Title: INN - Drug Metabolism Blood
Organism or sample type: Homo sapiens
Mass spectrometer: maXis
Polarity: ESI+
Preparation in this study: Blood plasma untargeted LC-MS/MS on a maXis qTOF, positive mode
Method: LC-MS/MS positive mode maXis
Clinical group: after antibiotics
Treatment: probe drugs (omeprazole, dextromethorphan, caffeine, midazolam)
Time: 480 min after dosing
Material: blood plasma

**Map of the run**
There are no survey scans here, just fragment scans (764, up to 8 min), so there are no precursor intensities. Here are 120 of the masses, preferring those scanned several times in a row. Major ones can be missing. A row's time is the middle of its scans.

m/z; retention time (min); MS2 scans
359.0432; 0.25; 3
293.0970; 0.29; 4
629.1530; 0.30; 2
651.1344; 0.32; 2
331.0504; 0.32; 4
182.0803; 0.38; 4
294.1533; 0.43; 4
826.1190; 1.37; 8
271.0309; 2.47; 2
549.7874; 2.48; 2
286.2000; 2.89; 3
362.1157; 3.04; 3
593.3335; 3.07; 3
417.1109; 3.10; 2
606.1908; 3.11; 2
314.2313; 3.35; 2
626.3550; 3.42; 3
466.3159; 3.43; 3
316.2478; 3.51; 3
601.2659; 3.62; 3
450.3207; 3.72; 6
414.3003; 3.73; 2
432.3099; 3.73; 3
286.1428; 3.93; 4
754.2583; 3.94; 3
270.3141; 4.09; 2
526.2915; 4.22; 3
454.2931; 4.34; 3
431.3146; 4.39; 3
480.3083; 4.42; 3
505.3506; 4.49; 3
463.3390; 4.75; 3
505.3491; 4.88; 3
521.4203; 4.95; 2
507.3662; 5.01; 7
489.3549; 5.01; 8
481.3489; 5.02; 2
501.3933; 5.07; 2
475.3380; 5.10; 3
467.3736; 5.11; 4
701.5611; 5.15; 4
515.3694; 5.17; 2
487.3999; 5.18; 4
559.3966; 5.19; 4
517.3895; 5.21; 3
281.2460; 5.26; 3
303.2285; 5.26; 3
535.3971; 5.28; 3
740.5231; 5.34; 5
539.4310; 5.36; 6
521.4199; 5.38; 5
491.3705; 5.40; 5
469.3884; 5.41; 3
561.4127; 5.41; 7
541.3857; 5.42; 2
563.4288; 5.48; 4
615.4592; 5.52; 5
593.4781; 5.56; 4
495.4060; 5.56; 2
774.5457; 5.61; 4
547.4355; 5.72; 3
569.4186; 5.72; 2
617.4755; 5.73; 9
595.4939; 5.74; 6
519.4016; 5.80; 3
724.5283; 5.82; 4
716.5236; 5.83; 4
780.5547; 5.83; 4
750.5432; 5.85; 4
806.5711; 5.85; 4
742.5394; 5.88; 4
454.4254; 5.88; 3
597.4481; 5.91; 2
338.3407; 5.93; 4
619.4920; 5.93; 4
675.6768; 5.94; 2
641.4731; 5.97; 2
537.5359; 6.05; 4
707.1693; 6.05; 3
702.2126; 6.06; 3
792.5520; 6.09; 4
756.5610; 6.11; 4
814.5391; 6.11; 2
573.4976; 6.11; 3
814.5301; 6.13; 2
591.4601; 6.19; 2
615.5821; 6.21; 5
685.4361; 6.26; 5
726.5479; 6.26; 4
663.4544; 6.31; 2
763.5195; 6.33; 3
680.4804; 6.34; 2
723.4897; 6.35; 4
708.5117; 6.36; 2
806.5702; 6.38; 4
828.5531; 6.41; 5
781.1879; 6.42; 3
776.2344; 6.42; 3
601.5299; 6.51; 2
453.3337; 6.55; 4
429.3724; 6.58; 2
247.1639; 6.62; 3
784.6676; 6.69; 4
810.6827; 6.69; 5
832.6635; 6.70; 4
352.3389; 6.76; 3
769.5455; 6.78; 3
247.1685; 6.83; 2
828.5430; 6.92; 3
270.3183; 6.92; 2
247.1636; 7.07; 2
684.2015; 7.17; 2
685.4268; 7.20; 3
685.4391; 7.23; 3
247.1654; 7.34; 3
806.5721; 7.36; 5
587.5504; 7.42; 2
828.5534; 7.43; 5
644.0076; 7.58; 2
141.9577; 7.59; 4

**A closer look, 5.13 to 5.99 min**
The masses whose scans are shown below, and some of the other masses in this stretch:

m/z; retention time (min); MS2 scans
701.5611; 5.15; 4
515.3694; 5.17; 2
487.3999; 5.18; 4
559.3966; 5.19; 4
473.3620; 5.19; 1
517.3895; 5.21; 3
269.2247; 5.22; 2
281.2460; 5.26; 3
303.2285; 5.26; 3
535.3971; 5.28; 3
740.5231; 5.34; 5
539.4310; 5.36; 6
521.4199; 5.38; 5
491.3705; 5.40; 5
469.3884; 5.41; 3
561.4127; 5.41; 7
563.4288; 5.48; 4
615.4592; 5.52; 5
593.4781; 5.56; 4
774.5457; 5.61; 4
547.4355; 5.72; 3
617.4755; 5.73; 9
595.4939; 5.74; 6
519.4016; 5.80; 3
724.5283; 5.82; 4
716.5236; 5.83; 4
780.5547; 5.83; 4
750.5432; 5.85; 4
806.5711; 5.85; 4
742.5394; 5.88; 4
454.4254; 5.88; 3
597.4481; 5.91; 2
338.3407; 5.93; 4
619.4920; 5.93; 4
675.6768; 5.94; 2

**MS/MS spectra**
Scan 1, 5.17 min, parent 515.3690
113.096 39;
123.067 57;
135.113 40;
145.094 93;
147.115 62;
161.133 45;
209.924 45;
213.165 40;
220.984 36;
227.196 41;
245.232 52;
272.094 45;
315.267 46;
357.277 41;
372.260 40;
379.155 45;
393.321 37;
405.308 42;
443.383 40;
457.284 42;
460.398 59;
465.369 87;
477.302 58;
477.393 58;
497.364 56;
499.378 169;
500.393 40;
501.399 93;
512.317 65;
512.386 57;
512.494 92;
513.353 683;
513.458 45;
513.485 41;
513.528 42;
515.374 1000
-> Tentative composition C30H52NaO5+. This ion alone may not settle the call.

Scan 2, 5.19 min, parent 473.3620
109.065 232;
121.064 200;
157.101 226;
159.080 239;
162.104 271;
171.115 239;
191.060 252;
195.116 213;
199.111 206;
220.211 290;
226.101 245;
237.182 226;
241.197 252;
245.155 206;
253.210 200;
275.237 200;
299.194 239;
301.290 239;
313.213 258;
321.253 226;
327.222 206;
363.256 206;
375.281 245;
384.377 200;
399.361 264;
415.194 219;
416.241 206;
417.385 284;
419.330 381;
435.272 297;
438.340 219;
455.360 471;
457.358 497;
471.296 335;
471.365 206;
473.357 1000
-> Tentative composition C30H49O4+. This scan alone may not settle the call.

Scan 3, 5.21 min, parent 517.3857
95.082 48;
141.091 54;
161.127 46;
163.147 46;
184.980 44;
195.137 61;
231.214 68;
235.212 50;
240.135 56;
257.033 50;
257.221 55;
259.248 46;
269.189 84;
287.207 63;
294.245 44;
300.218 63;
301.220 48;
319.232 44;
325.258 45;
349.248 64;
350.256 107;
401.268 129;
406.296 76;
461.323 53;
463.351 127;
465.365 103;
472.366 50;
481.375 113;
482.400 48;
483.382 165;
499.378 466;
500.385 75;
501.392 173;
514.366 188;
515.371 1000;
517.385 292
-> Tentative composition C32H53O5+. This scan alone may not settle the call.

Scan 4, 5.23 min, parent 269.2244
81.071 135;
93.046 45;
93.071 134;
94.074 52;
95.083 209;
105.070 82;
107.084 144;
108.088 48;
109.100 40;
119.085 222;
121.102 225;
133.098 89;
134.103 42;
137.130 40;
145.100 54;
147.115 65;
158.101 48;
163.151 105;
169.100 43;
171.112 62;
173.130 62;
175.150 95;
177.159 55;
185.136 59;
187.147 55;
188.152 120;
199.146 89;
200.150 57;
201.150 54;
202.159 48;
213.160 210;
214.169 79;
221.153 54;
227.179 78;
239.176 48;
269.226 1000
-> Tentative composition C20H29+. This scan alone may not settle the call.

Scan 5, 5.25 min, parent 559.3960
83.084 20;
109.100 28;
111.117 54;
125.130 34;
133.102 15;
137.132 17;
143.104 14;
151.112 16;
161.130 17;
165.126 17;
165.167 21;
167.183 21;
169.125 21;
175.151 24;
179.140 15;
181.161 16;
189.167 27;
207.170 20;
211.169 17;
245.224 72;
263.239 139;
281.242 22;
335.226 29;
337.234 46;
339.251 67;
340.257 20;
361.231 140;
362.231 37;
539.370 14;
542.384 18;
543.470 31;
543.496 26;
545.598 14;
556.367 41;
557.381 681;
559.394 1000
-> Tentative composition C32H56NaO6+.

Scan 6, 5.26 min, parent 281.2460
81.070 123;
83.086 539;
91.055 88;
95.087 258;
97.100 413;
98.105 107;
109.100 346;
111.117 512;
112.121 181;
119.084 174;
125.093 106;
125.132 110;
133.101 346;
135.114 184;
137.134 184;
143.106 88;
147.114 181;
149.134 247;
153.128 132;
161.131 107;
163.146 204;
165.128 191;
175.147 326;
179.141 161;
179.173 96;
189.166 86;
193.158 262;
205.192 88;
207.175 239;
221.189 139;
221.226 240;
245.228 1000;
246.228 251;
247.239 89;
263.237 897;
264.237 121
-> C18H33O2+; most likely C18H32O2 as [M+H]+. No structure assigned. Class: Fatty Acyls.
Fragment ions:
  81.070: C6H9+
  83.086: C6H11+
  91.055: C7H7+
  95.087: C7H11+
  97.100: C7H13+
  109.100: C8H13+
  111.117: C8H15+
  119.084: C9H11+
  125.132: C9H17+
  133.101: C10H13+
  137.134: C10H17+
  143.106: C8H15O2+
  149.134: C11H17+
  153.128: C10H17O+
  163.146: C12H19+
  165.128: C11H17O+
  179.141: C12H19O+
  193.158: C13H21O+ loss of C5H12O
  205.192: C15H25+ loss of C3H8O2
  207.175: C14H23O+ loss of C4H10O
  221.189: C15H25O+ loss of C3H8O
  221.226: C16H29+ loss of C2H4O2
  245.228: C18H29+ loss of 2 H2O
  263.237: C18H31O+ loss of H2O

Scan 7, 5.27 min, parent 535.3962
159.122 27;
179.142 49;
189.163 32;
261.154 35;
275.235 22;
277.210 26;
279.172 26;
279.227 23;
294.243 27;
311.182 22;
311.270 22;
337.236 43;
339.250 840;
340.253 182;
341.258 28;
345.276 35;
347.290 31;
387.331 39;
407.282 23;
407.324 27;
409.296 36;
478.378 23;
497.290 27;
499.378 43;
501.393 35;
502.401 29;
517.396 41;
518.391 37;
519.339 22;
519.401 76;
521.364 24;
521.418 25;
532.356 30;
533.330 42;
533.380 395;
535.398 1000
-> Tentative composition C32H55O6+. This scan alone may not settle the call.
Fragment ions:
  179.142: C12H19O+
  337.236: C20H33O4+
  339.250: C20H35O4+
  345.276: C23H37O2+
  409.296: C24H41O5+
  499.378: C32H51O4+ loss of 2 H2O
  535.398: C32H55O6+ precursor

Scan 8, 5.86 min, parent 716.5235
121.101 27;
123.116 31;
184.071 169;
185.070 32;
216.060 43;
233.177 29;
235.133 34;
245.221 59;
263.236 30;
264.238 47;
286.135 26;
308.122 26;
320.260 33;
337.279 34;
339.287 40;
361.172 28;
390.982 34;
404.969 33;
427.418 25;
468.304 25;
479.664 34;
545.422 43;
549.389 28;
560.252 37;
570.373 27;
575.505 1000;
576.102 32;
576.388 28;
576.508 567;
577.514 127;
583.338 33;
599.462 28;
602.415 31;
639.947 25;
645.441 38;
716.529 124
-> Composition C39H75NO8P+; not identified further. Class: Glycerophospholipids.
Fragment ions:
  184.071: C5H15NO4P+
  339.287: C21H39O3+
  575.505: C37H67O4+
  576.508: C33H71NO4P+

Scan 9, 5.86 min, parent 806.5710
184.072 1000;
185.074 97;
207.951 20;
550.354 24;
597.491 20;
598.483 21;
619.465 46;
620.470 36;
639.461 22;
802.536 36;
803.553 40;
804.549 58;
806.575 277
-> Level 3: PC 38:6 | C46H80NO8P | [M+H]+. Sum composition; the individual chains are not resolved.
Fragment ions:
  184.072: C5H15NO4P+
  619.465: C34H68O7P+
  806.575: C46H81NO8P+ precursor

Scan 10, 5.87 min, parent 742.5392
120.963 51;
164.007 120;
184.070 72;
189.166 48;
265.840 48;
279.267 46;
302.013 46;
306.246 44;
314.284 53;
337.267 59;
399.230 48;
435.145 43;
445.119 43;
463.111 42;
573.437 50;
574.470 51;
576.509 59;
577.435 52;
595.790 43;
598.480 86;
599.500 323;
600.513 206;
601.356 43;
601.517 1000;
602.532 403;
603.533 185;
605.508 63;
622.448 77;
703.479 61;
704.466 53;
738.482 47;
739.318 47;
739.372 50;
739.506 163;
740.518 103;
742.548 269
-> Composition C41H77NO8P+; not identified further. Class: Glycerophospholipids.
Fragment ions:
  279.267: C19H35O+
  314.284: C22H36N+
  577.435: C35H62O4P+
  601.517: C39H69O4+
  622.448: C32H65NO8P+

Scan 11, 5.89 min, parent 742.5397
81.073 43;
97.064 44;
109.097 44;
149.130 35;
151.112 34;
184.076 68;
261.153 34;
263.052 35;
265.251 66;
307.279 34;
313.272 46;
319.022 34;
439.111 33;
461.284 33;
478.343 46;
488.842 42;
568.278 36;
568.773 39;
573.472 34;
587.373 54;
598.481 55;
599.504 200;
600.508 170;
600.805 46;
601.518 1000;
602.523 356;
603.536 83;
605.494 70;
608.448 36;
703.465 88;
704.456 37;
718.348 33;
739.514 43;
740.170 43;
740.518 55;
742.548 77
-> Composition C41H77NO8P+; not identified further. Class: Glycerophospholipids.
Fragment ions:
  97.064: C6H9O+
  184.076: C12H10NO+
  265.251: C18H33O+
  313.272: C19H37O3+
  478.343: C28H49NO3P+
  587.373: C31H56O8P+
  599.504: C39H67O4+
  600.508: C35H71NO4P+
  601.518: C39H69O4+
  603.536: C39H71O4+

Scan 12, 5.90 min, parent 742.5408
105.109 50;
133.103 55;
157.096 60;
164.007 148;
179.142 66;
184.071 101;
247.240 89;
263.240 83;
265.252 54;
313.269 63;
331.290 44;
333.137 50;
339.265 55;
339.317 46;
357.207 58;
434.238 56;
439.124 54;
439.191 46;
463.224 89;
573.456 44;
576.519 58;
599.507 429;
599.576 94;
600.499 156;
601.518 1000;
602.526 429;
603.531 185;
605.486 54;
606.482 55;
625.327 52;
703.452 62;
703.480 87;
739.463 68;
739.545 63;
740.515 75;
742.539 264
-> Composition C41H77NO8P+; not identified further. Class: Glycerophospholipids.
Fragment ions:
  179.142: C12H19O+
  184.071: C5H15NO4P+
  247.240: C18H31+
  265.252: C18H33O+
  599.507: C39H67O4+
  600.499: C38H66NO4+
  601.518: C39H69O4+
  602.526: C35H73NO4P+
  605.486: C34H70O6P+
  742.539: C41H77NO8P+ precursor

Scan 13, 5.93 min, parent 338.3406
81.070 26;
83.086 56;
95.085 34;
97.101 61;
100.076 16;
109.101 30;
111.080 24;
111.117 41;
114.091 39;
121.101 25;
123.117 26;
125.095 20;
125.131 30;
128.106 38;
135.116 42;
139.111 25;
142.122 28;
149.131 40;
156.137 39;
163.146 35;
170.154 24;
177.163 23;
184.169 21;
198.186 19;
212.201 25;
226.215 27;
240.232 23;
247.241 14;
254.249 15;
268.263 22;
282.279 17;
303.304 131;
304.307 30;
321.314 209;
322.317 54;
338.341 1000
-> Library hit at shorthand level: FA 22:1 amide | C22H43NO | [M+H]+. Double-bond position and branching are not determined. Compound class: fatty acid amide.
Fragment ions:
  81.070: C6H9+
  83.086: C6H11+
  95.085: C7H11+
  97.101: C7H13+
  100.076: C5H10NO+
  109.101: C8H13+
  111.080: C7H11O+
  111.117: C8H15+
  114.091: C6H12NO+
  121.101: C9H13+
  123.117: C9H15+
  125.095: C8H13O+
  125.131: C9H17+
  128.106: C7H14NO+
  135.116: C10H15+
  139.111: C9H15O+
  142.122: C8H16NO+
  149.131: C11H17+
  156.137: C9H18NO+
  163.146: C12H19+
  170.154: C10H20NO+
  177.163: C13H21+
  184.169: C11H22NO+
  198.186: C12H24NO+
  212.201: C13H26NO+
  226.215: C14H28NO+
  240.232: C15H30NO+ loss of C7H14
  254.249: C16H32NO+ loss of C6H12
  268.263: C17H34NO+ loss of C5H10
  282.279: C18H36NO+ loss of C4H8
  303.304: C22H39+ loss of H2O + NH3
  321.314: C22H41O+ loss of NH3
  338.341: C22H44NO+ precursor

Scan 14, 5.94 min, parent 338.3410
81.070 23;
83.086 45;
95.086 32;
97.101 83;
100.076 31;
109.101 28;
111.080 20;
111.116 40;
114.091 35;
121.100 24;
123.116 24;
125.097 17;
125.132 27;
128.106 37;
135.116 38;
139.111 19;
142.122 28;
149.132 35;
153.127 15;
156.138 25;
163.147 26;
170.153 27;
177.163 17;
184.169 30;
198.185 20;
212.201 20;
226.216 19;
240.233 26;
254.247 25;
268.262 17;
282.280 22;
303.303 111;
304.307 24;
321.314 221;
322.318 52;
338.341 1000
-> Lipid FA 22:1 amide (C22H43NO, [M+H]+), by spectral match. (fatty acid amide).
Fragment ions:
  81.070: C6H9+
  83.086: C6H11+
  95.086: C7H11+
  97.101: C7H13+
  100.076: C5H10NO+
  109.101: C8H13+
  111.080: C7H11O+
  111.116: C8H15+
  114.091: C6H12NO+
  121.100: C9H13+
  123.116: C9H15+
  125.097: C8H13O+
  125.132: C9H17+
  128.106: C7H14NO+
  135.116: C10H15+
  139.111: C9H15O+
  142.122: C8H16NO+
  149.132: C11H17+
  153.127: C10H17O+
  156.138: C9H18NO+
  163.147: C12H19+
  170.153: C10H20NO+
  177.163: C13H21+
  184.169: C11H22NO+
  198.185: C12H24NO+
  212.201: C13H26NO+
  226.216: C14H28NO+
  240.233: C15H30NO+ loss of C7H14
  254.247: C16H32NO+ loss of C6H12
  268.262: C17H34NO+ loss of C5H10
  282.280: C18H36NO+ loss of C4H8
  303.303: C22H39+ loss of H2O + NH3
  321.314: C22H41O+ loss of NH3
  338.341: C22H44NO+ precursor

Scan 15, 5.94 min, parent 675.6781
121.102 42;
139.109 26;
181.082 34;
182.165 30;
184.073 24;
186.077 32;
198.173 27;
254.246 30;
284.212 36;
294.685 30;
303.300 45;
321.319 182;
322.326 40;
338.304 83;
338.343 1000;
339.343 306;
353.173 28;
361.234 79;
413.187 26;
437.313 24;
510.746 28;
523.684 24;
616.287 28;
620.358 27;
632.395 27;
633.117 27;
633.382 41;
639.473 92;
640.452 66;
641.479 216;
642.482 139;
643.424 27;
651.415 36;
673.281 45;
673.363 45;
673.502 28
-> Elutes with scan 13, and the two masses fit one molecule, C22H43NO, as [M+H]+ there and [2M+H]+ here. The ion is then C44H87N2O2+.
Fragment ions:
  121.102: C9H13+
  303.300: C17H39N2O2+
  338.304: C21H40NO2+
  338.343: C22H44NO+

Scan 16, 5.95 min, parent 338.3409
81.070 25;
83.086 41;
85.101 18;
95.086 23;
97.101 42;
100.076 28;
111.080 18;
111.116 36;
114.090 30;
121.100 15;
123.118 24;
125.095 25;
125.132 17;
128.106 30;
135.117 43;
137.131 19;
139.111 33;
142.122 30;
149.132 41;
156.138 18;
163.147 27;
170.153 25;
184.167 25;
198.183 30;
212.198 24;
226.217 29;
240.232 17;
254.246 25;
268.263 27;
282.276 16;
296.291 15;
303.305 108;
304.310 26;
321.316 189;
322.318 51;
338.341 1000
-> Composition C22H44NO+; not identified further.
Fragment ions:
  81.070: C6H9+
  83.086: C6H11+
  85.101: C6H13+
  95.086: C7H11+
  97.101: C7H13+
  100.076: C5H10NO+
  111.080: C7H11O+
  111.116: C8H15+
  114.090: C6H12NO+
  121.100: C9H13+
  123.118: C9H15+
  125.095: C8H13O+
  125.132: C9H17+
  128.106: C7H14NO+
  135.117: C10H15+
  137.131: C10H17+
  139.111: C9H15O+
  142.122: C8H16NO+
  149.132: C11H17+
  156.138: C9H18NO+
  163.147: C12H19+
  170.153: C10H20NO+
  184.167: C11H22NO+
  198.183: C12H24NO+
  212.198: C13H26NO+
  226.217: C14H28NO+
  240.232: C15H30NO+ loss of C7H14
  254.246: C16H32NO+ loss of C6H12
  268.263: C17H34NO+ loss of C5H10
  282.276: C18H36NO+ loss of C4H8
  296.291: C19H38NO+ loss of C3H6
  303.305: C22H39+ loss of H2O + NH3
  321.316: C22H41O+ loss of NH3
  338.341: C22H44NO+ precursor

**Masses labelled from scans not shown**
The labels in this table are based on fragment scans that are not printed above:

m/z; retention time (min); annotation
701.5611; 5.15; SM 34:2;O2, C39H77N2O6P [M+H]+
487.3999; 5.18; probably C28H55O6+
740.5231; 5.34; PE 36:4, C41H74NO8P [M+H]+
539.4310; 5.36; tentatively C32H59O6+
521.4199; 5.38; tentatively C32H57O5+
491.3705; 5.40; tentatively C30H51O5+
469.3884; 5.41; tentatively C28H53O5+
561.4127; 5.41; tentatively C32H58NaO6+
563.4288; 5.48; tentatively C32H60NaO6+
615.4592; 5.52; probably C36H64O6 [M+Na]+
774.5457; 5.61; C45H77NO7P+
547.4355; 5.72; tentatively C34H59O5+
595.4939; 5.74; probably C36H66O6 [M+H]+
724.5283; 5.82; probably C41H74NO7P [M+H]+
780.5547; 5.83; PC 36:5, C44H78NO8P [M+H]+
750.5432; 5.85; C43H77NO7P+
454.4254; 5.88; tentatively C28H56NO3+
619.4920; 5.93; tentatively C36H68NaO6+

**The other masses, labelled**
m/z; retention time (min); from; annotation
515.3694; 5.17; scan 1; tentatively C30H52NaO5+
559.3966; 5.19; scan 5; tentatively C32H56NaO6+
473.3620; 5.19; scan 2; tentatively C30H49O4+
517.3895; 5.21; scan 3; tentatively C32H53O5+
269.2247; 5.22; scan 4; tentatively C20H29+
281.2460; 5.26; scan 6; probably C18H32O2 [M+H]+
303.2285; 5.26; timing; probably [M+Na]+ of the molecule that gives 281.2460 (C18H32O2)
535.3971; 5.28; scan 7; tentatively C32H55O6+
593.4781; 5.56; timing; probably [M+H]+ of the molecule that gives 615.4592 (C36H64O6)
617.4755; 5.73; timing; probably [M+Na]+ of the molecule that gives 595.4939 (C36H66O6)
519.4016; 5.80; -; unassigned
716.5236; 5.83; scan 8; C39H75NO8P+
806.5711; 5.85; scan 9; PC 38:6, C46H80NO8P [M+H]+
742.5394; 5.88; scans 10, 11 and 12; C41H77NO8P+
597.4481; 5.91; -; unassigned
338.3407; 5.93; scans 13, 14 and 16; putatively FA 22:1 amide, C22H43NO [M+H]+, usually a lab contaminant
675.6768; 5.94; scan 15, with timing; probably [2M+H]+ of the molecule that gives 338.3407 (putatively FA 22:1 amide), usually a lab contaminant

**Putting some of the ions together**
- At 5.26 min, 2 masses probably come from one molecule, C18H32O2: 281.2460 [M+H]+ and 303.2285 [M+Na]+.
- At 5.52 min, 2 masses probably come from one molecule, C36H64O6: 615.4592 [M+Na]+ and 593.4781 [M+H]+.
- At 5.74 min, 2 masses probably come from one molecule, C36H66O6: 595.4939 [M+H]+ and 617.4755 [M+Na]+.
- At 5.93 min, 2 masses probably come from one molecule, putatively FA 22:1 amide (C22H43NO), usually a lab contaminant: 338.3407 [M+H]+ and 675.6768 [2M+H]+.